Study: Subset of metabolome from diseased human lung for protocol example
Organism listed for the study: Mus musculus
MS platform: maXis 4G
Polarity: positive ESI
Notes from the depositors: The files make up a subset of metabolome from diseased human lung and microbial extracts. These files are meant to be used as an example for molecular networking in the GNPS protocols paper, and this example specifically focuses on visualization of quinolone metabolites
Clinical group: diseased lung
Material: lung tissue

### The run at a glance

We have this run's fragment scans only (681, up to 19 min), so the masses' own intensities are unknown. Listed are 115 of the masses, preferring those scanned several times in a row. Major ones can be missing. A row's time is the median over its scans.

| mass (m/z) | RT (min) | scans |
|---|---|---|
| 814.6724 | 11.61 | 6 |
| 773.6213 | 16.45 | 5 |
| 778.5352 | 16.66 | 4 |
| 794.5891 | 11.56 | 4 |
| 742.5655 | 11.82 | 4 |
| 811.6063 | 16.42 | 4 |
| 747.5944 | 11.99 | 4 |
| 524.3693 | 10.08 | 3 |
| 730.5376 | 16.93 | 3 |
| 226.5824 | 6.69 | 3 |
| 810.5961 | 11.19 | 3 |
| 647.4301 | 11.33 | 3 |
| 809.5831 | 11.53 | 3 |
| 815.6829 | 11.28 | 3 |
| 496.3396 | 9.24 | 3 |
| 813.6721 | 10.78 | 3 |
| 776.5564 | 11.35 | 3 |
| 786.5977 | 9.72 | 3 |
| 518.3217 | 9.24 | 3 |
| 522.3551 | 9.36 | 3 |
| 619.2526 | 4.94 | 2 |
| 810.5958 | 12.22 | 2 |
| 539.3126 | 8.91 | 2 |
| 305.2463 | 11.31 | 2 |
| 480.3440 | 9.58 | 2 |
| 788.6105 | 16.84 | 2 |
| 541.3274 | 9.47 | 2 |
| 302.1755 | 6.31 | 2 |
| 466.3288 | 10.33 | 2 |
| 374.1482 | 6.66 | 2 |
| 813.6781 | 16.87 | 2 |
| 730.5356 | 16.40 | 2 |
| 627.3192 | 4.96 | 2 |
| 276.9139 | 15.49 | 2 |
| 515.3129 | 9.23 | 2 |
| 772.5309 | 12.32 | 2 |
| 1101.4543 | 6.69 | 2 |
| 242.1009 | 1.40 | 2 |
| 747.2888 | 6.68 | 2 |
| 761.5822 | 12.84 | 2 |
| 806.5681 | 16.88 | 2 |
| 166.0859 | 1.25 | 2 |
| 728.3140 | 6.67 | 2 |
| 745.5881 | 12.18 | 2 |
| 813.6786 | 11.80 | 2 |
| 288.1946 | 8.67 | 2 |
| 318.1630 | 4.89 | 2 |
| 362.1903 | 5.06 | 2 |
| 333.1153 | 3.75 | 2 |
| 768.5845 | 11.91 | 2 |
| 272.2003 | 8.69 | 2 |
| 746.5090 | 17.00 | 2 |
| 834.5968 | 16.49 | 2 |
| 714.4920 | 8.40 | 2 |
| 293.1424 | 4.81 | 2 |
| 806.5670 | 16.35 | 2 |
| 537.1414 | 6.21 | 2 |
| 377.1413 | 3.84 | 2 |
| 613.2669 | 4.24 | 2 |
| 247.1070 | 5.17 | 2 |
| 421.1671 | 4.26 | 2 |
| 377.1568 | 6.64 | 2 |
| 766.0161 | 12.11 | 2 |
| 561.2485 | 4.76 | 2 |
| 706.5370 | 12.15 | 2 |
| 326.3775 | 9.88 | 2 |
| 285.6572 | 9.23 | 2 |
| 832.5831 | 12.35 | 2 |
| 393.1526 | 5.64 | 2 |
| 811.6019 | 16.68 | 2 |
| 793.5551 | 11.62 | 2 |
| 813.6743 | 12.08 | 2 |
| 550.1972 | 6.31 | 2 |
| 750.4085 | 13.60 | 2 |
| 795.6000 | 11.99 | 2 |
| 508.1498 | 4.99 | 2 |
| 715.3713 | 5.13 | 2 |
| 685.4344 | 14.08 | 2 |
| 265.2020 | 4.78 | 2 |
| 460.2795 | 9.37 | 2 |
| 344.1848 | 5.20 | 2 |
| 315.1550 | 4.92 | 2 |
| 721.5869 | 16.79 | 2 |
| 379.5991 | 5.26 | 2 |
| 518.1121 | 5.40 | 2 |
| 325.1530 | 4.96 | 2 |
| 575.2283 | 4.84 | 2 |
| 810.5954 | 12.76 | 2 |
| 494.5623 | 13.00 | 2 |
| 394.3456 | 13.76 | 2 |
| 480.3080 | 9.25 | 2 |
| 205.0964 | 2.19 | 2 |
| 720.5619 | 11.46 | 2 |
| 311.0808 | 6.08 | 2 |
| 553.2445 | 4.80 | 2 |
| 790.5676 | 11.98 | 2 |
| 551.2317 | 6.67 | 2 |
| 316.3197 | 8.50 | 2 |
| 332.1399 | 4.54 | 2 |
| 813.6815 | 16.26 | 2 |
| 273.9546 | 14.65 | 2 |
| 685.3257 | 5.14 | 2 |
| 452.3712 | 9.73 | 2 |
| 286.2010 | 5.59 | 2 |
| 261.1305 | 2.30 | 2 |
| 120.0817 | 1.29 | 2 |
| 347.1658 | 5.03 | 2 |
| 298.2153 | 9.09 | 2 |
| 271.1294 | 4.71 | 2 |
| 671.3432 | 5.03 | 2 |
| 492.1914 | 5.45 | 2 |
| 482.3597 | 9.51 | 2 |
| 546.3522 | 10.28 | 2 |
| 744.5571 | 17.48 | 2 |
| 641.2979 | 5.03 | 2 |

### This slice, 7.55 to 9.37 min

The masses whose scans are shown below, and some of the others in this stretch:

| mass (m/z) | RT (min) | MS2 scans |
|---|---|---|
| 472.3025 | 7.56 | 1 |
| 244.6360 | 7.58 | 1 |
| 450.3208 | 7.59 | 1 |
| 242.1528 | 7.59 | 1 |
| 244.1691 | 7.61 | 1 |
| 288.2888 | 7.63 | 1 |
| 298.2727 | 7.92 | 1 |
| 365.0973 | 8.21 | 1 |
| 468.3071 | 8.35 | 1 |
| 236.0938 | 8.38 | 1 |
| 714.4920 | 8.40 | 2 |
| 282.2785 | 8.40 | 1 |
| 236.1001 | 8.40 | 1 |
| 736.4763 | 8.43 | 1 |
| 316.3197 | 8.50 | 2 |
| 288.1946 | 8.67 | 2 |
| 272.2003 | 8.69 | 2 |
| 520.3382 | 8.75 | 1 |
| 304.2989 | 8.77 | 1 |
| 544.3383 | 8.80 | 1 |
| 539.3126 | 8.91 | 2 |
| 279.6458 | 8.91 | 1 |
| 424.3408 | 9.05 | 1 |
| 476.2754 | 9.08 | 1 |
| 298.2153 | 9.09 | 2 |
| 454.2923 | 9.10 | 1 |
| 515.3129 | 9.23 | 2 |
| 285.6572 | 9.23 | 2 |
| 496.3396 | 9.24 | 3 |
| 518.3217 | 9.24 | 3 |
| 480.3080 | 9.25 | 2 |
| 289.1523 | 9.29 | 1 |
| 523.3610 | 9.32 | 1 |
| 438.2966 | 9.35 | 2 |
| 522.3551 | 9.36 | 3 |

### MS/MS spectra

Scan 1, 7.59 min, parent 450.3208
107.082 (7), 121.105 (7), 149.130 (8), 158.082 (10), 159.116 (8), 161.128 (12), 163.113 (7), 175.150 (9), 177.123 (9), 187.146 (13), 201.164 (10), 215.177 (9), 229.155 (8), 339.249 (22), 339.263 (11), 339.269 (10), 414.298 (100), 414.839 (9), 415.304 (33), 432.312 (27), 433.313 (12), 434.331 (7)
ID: Formula C26H43NO5, ion [M+H]+. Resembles Glycoursodeoxycholic acid (CC(CCC(=O)NCC(=O)O)C1CCC2C3C(O)CC4CC(O)CCC4(C)C3CCC12C) but not peak for peak; possibly an isomer.
Annotated peaks:
- 432.312 C26H42NO4+ (H2O lost)
- 414.298 C26H40NO3+ (2 H2O lost)
- 339.269 C24H35O+
- 215.177 C16H23+
- 201.164 C15H21+
- 187.146 C14H19+
- 175.150 C13H19+
- 163.113 C11H15O+
- 158.082 C7H12NO3+

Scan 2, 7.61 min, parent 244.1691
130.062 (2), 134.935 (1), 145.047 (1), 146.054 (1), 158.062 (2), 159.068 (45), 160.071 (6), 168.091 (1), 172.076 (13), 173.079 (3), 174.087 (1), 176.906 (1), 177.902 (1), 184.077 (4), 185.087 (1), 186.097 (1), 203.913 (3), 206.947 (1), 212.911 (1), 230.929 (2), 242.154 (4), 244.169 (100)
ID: Candidate ion formulas, none certain: C16H22NO+, score 0.18.

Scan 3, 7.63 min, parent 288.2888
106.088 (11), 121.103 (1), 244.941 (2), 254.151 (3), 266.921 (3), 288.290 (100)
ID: Best ion formula, uncertain: C17H38NO2+.
Annotated peaks:
- 288.290 C17H38NO2+ (precursor)
- 121.103 C9H13+
- 106.088 C4H12NO2+ (C13H26 lost)

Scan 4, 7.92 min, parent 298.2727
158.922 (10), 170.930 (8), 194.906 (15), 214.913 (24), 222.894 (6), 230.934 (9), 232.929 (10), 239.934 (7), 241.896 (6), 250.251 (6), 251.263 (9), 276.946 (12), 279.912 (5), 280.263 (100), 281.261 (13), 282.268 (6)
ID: Precursor loses H2O to 280.263. Candidate ion formulas, none certain: C18H36NO2+, score 0.69. If right, neutral C18H35NO2, [M+H]+. Under C18H36NO2+: assigned ions: 280.263 C18H34NO+, 250.251 C17H32N+.

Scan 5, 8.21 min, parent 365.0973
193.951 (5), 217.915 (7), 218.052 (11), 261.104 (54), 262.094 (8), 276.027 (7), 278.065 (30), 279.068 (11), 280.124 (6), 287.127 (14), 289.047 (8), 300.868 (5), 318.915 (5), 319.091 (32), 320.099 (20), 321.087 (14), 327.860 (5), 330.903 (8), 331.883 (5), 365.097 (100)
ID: Precursor loses CH2O2 to 319.091. Candidate ion formulas, none certain: C17H21N2O3S2+, score 0.53. If right, neutral C17H20N2O3S2, [M+H]+. Under C17H21N2O3S2+: fragment formulas: 319.091 C16H19N2OS2+, 289.047 C14H13N2OS2+.

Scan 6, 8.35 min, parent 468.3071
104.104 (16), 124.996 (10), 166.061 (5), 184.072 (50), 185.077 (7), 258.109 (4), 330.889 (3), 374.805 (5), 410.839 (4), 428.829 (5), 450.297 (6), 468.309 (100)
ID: Ion formula C22H47NO7P+; adduct and structure open.
Annotated peaks:
- 468.309 C22H47NO7P+ (precursor)
- 450.297 C22H45NO6P+ (H2O lost)
- 258.109 C8H21NO6P+
- 166.061 C5H13NO3P+

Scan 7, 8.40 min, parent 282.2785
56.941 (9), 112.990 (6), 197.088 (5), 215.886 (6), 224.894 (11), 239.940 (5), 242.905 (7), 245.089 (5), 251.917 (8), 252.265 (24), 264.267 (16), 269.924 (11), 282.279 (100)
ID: Best ion formula, uncertain: C18H36NO+.

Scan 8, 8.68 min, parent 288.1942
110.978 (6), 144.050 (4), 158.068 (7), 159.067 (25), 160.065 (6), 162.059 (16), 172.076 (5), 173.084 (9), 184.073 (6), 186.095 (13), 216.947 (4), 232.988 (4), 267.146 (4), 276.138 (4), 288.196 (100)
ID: Best ion formula, uncertain: C18H26NO2+.

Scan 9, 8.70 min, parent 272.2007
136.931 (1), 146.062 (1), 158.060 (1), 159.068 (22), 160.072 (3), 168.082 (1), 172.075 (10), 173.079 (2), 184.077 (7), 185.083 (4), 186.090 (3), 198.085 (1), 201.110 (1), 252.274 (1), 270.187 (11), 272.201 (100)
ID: Candidate ion formulas, none certain: C18H26NO+, score 0.87. If right, neutral C18H25NO, [M+H]+. Under C18H26NO+: assigned product ions: 186.090 C12H12NO+, 172.075 C11H10NO+.

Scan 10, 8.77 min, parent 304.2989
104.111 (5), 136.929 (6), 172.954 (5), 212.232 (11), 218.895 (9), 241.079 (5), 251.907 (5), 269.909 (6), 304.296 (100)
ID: Best ion formula, uncertain: C21H38N+.

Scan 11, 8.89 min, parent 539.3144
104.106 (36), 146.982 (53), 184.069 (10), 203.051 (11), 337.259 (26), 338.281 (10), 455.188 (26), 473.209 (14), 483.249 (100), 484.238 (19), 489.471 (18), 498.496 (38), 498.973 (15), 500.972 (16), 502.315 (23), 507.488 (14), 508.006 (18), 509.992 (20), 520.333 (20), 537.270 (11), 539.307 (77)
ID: Precursor loses C4H8 to 483.249. Low-mass fragments fit 104.106 C5H14NO+.

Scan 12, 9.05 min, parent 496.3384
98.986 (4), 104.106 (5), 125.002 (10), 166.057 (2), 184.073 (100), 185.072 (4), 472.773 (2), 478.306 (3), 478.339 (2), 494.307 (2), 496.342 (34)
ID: Level 3: LPC 16:0 | C24H50NO7P | [M+H]+.
Annotated peaks:
- 496.342 C24H51NO7P+ (precursor)
- 104.106 C5H14NO+

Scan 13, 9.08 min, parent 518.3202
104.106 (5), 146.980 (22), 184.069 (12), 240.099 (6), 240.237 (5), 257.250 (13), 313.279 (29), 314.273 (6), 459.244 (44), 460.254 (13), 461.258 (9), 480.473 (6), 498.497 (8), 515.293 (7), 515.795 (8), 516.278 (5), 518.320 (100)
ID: Comes out with scan 12, and together they fit one molecule, C24H50NO7P, as [M+H]+ there and [M+Na]+ here. Lipid LPC 16:0 (C24H50NO7P, [M+Na]+); chains and positions are not fixed.
Annotated peaks:
- 518.320 C24H50NNaO7P+ (precursor)
- 459.244 C21H41NaO7P+ (C3H9N lost)
- 257.250 C16H33O2+
- 104.106 C5H14NO+

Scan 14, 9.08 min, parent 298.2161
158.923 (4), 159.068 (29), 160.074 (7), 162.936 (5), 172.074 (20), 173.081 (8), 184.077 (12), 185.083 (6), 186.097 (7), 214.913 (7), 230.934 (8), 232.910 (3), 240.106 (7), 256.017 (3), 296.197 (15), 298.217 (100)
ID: Likely formula C20H27NO ([M+H]+, ion C20H28NO+).

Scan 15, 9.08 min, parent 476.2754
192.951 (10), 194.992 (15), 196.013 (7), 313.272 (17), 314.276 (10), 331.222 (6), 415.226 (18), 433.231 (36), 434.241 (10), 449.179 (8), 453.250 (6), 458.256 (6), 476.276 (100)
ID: Likely the lipid LPE 16:0 (C21H44NO7P, [M+Na]+).
Annotated peaks:
- 476.276 C21H44NNaO7P+ (precursor)
- 433.231 C19H39NaO7P+ (C2H5N lost)
- 415.226 C19H37NaO6P+ (C2H7NO lost)
- 313.272 C19H37O3+ (C2H7NNaO4P lost)

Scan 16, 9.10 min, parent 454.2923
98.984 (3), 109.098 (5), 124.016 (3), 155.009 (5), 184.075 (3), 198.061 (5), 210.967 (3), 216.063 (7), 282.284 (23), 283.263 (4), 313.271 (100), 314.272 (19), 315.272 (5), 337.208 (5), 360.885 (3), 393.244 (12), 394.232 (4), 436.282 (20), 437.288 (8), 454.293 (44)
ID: Elutes with scan 15, and together they fit one molecule, C21H44NO7P, as [M+Na]+ there and [M+H]+ here. Lipid: LPE 16:0 (C21H44NO7P, [M+H]+).
Annotated peaks:
- 454.293 C21H45NO7P+ (precursor)
- 436.282 C21H43NO6P+ (H2O lost)
- 394.232 C18H37NO6P+ (C3H8O lost)
- 393.244 C19H38O6P+ (C2H7NO lost)
- 313.271 C19H37O3+ (C2H8NO4P lost)
- 155.009 C3H8O5P+

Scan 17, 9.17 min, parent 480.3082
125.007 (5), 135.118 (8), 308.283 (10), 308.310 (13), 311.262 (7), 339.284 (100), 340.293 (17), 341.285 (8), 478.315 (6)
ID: lysophosphatidylethanolamine; LPE 18:1; C23H46NO7P; [M+H]+.
Annotated peaks:
- 135.118 C10H15+

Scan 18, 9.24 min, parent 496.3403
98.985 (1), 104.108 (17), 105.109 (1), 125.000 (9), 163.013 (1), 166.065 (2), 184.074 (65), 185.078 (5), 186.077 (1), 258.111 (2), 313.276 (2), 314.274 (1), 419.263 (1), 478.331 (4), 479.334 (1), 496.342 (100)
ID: Fragments are those of a lysophosphatidylcholine. Mass fits LPC 16:0, C24H50NO7P, as [M+H]+. Branching and the place of the chain on the backbone are not determined.
Annotated peaks:
- 496.342 C24H51NO7P+ (precursor)
- 478.331 C24H49NO6P+ (H2O lost)
- 125.000 C2H6O4P+
- 104.108 C5H14NO+

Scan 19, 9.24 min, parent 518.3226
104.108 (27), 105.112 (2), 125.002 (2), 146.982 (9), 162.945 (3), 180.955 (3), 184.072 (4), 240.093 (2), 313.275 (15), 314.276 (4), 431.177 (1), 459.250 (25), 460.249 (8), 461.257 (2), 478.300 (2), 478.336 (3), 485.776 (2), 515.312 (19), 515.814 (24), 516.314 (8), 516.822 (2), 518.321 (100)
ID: Elutes with scan 12, and the two masses fit one molecule, C24H50NO7P, as [M+H]+ there and [M+Na]+ here. Tentatively the lipid LPC 16:0 (C24H50NO7P, [M+Na]+).
Annotated peaks:
- 518.321 C24H50NNaO7P+ (precursor)
- 459.250 C21H41NaO7P+ (C3H9N lost)
- 313.275 C19H37O3+
- 104.108 C5H14NO+

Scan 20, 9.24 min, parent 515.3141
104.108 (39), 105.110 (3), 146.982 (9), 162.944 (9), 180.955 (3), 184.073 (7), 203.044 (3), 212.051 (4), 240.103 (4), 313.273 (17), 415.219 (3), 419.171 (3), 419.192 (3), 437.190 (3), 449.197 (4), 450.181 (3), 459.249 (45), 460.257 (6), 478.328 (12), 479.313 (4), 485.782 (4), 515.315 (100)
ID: Precursor loses C4H8 to 459.249. Low-mass fragments fit 104.108 C5H14NO+.

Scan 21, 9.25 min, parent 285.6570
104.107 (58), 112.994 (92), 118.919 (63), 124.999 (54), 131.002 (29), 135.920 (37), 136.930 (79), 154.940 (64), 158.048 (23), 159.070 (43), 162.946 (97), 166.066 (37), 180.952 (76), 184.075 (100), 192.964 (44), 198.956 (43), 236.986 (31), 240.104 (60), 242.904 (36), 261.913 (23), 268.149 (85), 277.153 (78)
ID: Unassigned.

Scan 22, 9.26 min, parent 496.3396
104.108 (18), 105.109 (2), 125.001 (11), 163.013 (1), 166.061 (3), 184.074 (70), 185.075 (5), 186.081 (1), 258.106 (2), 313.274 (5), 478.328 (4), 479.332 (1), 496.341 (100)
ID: Fragments are those of a lysophosphatidylcholine. Mass fits LPC 16:0, C24H50NO7P, as [M+H]+.
Annotated peaks:
- 496.341 C24H51NO7P+ (precursor)
- 478.328 C24H49NO6P+ (H2O lost)
- 313.274 C19H37O3+ (C5H14NO4P lost)
- 125.001 C2H6O4P+
- 104.108 C5H14NO+

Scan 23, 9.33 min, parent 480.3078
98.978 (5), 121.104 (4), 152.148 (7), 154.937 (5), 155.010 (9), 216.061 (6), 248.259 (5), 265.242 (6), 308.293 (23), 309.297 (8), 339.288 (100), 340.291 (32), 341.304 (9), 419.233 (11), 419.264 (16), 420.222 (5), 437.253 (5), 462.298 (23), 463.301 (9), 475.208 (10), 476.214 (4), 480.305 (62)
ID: lysophosphatidylethanolamine; LPE 18:1; C23H46NO7P; [M+H]+.
Annotated peaks:
- 480.305 C23H47NO7P+ (precursor)
- 462.298 C23H45NO6P+ (H2O lost)
- 341.304 C21H41O3+ (C2H6NO4P lost)
- 339.288 C21H39O3+ (C2H8NO4P lost)
- 308.293 C20H38NO+ (C3H9O6P lost)
- 216.061 C5H15NO6P+
- 155.010 C3H8O5P+
- 154.937 CO7P+

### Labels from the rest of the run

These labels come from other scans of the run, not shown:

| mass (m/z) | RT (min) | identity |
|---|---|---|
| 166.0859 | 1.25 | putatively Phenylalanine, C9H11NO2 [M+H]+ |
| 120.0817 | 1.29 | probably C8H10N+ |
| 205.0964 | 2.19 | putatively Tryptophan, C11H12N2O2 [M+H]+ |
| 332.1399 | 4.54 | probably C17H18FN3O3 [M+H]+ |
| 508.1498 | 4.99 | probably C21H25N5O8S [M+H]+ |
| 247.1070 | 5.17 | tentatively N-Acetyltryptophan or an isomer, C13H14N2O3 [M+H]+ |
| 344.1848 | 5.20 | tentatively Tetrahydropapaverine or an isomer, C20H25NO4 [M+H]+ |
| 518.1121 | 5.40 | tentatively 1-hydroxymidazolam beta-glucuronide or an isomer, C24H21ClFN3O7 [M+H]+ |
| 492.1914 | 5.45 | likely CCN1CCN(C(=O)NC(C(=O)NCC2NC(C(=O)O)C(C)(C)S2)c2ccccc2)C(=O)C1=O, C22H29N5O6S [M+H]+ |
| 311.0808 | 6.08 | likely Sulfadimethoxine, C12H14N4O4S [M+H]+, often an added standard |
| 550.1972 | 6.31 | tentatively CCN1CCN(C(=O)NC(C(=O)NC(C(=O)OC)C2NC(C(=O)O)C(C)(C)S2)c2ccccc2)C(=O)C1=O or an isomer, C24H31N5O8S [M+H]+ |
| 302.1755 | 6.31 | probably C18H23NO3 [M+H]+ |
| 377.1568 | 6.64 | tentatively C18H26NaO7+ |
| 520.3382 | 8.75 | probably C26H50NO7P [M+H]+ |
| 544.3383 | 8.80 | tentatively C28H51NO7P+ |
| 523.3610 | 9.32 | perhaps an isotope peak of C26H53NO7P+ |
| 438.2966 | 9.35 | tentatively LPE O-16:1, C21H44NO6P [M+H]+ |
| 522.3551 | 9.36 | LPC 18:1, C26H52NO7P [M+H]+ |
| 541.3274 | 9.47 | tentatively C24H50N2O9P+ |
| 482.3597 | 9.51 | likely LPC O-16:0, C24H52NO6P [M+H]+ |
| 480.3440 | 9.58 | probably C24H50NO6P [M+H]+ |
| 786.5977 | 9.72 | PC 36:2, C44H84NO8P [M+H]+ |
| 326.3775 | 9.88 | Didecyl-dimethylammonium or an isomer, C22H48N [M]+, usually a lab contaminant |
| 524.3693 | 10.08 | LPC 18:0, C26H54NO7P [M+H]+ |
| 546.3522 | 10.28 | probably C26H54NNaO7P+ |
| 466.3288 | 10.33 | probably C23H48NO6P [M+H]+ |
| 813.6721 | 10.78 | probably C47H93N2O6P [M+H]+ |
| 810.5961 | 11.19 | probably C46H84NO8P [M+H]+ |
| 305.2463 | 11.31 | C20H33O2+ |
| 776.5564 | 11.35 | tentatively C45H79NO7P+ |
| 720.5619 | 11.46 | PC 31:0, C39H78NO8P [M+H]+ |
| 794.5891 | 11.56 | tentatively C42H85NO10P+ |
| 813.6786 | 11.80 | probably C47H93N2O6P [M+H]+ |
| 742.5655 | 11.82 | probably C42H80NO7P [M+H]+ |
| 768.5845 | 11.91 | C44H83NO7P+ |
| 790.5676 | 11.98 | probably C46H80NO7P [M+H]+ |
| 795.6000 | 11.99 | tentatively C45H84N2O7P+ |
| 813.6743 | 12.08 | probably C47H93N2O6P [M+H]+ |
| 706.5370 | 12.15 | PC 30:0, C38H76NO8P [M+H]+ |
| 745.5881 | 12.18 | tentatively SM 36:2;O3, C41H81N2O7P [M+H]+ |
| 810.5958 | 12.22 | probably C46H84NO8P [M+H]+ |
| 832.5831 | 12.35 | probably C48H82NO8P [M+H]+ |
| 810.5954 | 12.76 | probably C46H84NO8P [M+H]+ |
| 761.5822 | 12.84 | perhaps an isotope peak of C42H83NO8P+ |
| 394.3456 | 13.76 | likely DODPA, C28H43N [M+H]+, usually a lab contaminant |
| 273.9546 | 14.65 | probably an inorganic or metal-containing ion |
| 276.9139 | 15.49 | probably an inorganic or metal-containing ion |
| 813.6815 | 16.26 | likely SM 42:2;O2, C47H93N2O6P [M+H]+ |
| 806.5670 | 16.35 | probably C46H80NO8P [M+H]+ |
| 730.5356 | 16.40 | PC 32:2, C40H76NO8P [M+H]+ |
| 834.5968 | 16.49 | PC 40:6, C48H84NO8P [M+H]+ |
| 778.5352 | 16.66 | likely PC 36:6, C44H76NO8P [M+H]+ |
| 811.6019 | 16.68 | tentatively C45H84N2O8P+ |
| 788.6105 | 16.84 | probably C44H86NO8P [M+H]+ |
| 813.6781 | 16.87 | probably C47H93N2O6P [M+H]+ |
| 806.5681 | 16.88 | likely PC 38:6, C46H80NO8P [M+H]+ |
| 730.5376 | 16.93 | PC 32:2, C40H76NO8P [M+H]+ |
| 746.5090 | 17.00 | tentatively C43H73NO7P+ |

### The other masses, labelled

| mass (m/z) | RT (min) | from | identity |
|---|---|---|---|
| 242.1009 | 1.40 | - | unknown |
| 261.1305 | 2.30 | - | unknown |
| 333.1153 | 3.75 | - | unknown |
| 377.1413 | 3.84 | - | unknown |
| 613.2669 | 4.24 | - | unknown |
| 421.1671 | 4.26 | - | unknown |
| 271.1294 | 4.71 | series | probably a PEG-type polymer or detergent, in a series with steps of C2H4O |
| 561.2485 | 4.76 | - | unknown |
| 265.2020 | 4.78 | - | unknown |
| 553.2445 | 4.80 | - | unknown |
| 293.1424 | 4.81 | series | probably a PEG-type polymer or detergent, in a series with steps of C2H4O |
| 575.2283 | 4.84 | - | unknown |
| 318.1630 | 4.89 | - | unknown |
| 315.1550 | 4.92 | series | probably a PEG-type polymer or detergent, in a series with steps of C2H4O |
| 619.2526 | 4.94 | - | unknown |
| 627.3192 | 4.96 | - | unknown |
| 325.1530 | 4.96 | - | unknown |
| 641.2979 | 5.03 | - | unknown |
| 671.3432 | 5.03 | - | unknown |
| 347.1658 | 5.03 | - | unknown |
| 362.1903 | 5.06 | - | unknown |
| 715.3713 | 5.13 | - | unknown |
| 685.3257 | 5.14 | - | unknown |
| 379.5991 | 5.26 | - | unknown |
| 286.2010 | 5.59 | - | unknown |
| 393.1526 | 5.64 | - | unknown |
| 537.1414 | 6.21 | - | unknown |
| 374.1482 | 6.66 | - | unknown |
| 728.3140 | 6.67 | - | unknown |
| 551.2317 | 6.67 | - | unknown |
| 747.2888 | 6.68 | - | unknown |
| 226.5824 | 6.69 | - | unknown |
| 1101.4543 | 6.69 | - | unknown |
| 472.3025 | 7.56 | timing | probably [M+Na]+ of the molecule that gives 450.3208 (tentatively Glycoursodeoxycholic acid or an isomer) |
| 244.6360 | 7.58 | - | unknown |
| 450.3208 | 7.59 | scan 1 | tentatively Glycoursodeoxycholic acid or an isomer, C26H43NO5 [M+H]+ |
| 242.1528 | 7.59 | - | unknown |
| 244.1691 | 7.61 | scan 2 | unknown |
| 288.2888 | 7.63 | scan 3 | tentatively C17H38NO2+ |
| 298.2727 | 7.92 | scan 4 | unknown |
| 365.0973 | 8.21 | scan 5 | unknown |
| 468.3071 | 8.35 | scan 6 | C22H47NO7P+ |
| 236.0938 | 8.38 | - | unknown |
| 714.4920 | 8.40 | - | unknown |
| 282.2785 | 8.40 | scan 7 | tentatively C18H36NO+ |
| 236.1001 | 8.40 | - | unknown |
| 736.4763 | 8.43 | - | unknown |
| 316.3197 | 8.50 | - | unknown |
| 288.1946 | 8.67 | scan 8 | tentatively C18H26NO2+ |
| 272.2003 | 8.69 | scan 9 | unknown |
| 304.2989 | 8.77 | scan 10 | tentatively C21H38N+ |
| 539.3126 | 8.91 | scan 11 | unknown |
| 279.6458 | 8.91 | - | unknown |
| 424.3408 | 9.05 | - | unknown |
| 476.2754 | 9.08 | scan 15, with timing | probably [M+Na]+ of the molecule that gives 454.2923 (LPE 16:0) |
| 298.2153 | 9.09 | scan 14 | probably C20H27NO [M+H]+ |
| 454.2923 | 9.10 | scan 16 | LPE 16:0, C21H44NO7P [M+H]+ |
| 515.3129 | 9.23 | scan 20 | unknown |
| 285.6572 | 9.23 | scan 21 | unknown |
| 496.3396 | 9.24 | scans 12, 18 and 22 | LPC 16:0, C24H50NO7P [M+H]+ |
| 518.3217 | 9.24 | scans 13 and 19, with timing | probably [M+Na]+ of the molecule that gives 496.3396 (LPC 16:0) |
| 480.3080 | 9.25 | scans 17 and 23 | LPE 18:1, C23H46NO7P [M+H]+ |
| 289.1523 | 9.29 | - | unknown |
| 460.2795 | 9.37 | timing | probably [M+Na]+ of the molecule that gives 438.2966 (tentatively LPE O-16:1) |
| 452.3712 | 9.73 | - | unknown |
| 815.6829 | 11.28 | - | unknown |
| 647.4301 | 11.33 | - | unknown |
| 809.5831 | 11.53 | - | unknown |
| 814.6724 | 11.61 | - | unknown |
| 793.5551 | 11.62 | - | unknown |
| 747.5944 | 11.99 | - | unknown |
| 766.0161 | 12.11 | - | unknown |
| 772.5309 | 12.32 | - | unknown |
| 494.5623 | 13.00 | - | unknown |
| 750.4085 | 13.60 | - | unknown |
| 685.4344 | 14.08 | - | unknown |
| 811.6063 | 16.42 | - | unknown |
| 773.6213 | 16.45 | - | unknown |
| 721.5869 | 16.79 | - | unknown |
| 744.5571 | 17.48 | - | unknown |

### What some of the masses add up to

- At 7.59 min, 2 masses probably come from one molecule, tentatively Glycoursodeoxycholic acid or an isomer (C26H43NO5): 450.3208 [M+H]+ and 472.3025 [M+Na]+.
- At 9.10 min, 2 masses probably come from one molecule, LPE 16:0 (C21H44NO7P): 454.2923 [M+H]+ and 476.2754 [M+Na]+.
- At 9.24 min, 2 masses probably come from one molecule, LPC 16:0 (C24H50NO7P): 496.3396 [M+H]+ and 518.3217 [M+Na]+.
- At 9.35 min, 2 masses probably come from one molecule, tentatively LPE O-16:1 (C21H44NO6P): 438.2966 [M+H]+ and 460.2795 [M+Na]+.